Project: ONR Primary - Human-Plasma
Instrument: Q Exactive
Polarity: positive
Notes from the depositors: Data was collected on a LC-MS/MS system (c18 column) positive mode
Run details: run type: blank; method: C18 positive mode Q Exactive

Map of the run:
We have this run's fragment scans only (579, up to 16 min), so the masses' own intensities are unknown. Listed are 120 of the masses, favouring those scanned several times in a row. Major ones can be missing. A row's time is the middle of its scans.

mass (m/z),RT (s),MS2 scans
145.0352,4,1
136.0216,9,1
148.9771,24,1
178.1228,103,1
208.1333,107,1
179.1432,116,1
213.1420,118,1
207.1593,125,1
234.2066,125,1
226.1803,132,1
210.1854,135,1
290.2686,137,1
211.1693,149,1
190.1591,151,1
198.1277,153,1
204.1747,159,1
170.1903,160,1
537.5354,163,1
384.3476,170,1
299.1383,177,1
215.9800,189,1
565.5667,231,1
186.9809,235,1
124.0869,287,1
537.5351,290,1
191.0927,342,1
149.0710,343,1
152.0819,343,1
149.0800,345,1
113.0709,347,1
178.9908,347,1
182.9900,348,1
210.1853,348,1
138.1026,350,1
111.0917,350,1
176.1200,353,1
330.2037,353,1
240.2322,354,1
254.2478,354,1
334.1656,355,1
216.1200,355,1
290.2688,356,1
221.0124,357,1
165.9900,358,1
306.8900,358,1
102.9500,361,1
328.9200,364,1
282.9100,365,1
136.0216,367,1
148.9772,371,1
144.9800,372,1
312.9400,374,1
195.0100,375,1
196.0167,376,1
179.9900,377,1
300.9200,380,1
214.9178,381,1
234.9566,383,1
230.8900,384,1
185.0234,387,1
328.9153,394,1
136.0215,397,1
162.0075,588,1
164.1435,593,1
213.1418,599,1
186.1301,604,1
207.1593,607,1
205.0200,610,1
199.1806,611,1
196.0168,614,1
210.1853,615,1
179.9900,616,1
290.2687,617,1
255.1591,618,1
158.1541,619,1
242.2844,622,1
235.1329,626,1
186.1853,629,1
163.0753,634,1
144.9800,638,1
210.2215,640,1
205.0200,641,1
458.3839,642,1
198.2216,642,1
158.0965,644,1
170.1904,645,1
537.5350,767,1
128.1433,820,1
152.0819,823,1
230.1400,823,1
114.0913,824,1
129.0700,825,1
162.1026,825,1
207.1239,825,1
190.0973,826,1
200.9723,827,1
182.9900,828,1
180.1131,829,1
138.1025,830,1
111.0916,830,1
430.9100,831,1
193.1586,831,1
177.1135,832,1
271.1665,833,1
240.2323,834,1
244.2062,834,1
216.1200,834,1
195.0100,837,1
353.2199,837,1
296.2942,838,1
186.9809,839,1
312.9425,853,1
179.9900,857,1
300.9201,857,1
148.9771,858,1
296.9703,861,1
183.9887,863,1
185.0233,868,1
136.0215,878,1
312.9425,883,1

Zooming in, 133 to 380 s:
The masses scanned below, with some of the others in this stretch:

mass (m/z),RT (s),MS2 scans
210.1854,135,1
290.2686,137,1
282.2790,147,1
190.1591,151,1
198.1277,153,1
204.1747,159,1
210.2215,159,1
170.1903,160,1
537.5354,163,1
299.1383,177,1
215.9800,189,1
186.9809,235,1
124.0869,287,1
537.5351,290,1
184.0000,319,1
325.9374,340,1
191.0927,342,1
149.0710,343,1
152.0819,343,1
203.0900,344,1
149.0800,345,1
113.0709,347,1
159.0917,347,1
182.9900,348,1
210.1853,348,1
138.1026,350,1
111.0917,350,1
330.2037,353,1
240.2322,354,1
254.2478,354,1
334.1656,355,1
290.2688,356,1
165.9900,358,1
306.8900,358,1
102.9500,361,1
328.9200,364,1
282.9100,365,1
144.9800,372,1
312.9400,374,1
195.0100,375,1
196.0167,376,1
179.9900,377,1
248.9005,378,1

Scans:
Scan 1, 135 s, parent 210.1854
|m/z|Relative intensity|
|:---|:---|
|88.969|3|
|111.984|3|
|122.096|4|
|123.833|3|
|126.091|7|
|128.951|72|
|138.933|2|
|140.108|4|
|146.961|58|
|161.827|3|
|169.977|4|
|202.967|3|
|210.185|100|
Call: Likely inorganic or metal-containing ion. Confidence 0.80.

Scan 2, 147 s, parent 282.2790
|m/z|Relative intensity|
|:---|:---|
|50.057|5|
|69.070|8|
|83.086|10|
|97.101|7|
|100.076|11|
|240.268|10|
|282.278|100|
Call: Likely formula C18H35NO ([M+H]+, ion C18H36NO+). Confidence 0.86.
Annotated peaks: 282.278: C18H36NO+ precursor; 240.268: C16H34N+; 100.076: C5H10NO+; 97.101: C7H13+; 83.086: C6H11+; 69.070: C5H9+

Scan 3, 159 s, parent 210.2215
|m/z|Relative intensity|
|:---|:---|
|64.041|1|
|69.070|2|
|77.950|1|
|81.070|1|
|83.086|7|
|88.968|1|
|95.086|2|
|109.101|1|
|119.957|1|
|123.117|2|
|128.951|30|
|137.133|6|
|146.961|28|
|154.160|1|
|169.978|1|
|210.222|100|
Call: The ion is C14H28N+. This ion alone may not settle the call.

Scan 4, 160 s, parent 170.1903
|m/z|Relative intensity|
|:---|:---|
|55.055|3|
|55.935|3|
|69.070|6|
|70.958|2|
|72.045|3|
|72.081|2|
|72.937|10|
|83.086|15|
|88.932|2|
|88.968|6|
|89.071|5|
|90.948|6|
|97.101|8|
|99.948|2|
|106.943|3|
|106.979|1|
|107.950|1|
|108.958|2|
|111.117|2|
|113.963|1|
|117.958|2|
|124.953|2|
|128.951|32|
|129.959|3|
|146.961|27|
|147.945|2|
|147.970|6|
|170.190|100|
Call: The ion is C11H24N+.

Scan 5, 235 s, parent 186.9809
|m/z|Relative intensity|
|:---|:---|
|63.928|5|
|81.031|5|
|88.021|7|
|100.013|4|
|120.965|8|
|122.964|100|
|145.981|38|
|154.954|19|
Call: Likely inorganic or metal-containing ion. Confidence 0.80.

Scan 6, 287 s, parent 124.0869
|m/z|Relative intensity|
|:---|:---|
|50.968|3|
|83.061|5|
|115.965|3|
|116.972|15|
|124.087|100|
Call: Best ion formula, uncertain: C6H10N3+.

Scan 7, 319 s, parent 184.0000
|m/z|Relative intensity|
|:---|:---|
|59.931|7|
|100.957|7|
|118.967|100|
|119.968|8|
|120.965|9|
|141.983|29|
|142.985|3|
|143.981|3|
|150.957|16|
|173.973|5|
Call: Likely inorganic or metal-containing ion. Confidence 0.80.

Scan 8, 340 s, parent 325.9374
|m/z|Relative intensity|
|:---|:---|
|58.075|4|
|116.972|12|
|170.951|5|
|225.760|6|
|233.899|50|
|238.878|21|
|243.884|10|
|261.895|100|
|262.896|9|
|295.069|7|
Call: Likely inorganic or metal-containing ion. Confidence 0.80.

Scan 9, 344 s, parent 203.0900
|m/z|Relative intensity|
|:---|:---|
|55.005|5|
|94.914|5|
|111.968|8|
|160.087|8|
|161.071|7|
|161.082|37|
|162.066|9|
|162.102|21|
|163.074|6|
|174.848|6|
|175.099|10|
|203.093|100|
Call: Unknown.

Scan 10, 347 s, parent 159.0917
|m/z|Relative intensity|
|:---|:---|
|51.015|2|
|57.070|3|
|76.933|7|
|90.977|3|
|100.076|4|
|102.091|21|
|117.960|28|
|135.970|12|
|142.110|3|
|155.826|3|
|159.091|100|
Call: Best ion formula, uncertain: C10H11N2+. This ion alone may not settle the call.

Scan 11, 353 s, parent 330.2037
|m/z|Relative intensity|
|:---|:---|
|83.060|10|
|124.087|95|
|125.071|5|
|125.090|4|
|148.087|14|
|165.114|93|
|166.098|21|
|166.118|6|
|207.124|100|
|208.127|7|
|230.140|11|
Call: Best ion formula, uncertain: C16H24N7O+. This ion alone may not settle the call. Confidence 0.54.
Annotated peaks: 230.140: C12H16N5+; 207.124: C10H15N4O+; 166.098: C8H12N3O+; 165.114: C8H13N4+; 148.087: C8H10N3+; 125.071: C6H9N2O+; 124.087: C6H10N3+; 83.060: C4H7N2+

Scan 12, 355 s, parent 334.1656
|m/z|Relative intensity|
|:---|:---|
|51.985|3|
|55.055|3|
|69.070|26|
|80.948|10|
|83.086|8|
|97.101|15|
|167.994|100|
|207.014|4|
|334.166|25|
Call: Likely formula C19H27NS2 ([M+H]+, ion C19H28NS2+). Confidence 0.84. Likely class: Benzothiazoles.
Annotated peaks: 334.166: C19H28NS2+ precursor; 167.994: C7H6NS2+; 97.101: C7H13+; 83.086: C6H11+; 69.070: C5H9+

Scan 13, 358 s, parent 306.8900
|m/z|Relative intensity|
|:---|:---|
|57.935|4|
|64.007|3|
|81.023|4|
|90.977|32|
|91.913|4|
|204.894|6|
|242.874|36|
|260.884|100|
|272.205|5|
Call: Likely inorganic or metal-containing ion. Confidence 0.80.

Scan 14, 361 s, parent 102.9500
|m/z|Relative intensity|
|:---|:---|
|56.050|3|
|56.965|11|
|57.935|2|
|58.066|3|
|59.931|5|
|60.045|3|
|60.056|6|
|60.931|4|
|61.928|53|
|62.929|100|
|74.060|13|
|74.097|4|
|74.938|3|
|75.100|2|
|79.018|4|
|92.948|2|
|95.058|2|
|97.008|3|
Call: Likely inorganic or metal-containing ion. Confidence 0.80.

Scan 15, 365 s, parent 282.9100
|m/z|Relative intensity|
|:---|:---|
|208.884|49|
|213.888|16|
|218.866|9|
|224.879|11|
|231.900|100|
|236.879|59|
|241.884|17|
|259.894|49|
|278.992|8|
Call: Likely inorganic or metal-containing ion. Confidence 0.80.

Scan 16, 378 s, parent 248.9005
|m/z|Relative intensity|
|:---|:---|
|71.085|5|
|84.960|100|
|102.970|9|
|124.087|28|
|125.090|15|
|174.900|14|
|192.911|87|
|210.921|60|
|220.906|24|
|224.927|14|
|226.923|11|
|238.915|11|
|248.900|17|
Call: Likely inorganic or metal-containing ion. Confidence 0.80.

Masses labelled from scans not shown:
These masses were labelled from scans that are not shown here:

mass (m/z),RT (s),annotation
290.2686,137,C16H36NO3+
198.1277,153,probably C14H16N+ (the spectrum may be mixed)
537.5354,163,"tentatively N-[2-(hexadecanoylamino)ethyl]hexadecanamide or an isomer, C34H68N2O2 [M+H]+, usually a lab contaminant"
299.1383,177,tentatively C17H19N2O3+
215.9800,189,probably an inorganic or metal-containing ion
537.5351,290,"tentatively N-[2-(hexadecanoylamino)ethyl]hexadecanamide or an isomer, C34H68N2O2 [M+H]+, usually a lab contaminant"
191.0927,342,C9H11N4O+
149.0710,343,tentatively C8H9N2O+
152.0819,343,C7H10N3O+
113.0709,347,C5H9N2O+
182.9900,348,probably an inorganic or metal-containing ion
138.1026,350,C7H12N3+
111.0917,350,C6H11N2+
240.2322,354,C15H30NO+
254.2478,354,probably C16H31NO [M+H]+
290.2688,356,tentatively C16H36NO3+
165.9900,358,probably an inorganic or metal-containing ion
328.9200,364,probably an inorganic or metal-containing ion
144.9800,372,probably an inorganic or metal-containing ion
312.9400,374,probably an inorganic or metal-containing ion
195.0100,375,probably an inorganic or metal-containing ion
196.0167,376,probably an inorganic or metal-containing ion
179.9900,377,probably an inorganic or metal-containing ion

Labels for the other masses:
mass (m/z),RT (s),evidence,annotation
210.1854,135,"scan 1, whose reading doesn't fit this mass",unknown
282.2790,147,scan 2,probably C18H35NO [M+H]+
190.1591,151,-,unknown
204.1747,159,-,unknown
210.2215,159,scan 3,probably C14H28N+
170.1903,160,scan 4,probably C11H24N+
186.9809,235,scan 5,probably an inorganic or metal-containing ion
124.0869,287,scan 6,tentatively C6H10N3+
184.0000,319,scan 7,probably an inorganic or metal-containing ion
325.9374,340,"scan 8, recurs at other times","probably an inorganic or metal-containing ion (perhaps background, or a peak's tail)"
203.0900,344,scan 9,unknown
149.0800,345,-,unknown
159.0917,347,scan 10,tentatively C10H11N2+
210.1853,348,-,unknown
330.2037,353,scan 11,tentatively C16H24N7O+
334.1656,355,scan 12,probably C19H27NS2 [M+H]+
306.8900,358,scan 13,probably an inorganic or metal-containing ion
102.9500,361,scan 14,probably an inorganic or metal-containing ion
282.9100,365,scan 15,probably an inorganic or metal-containing ion
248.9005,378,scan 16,probably an inorganic or metal-containing ion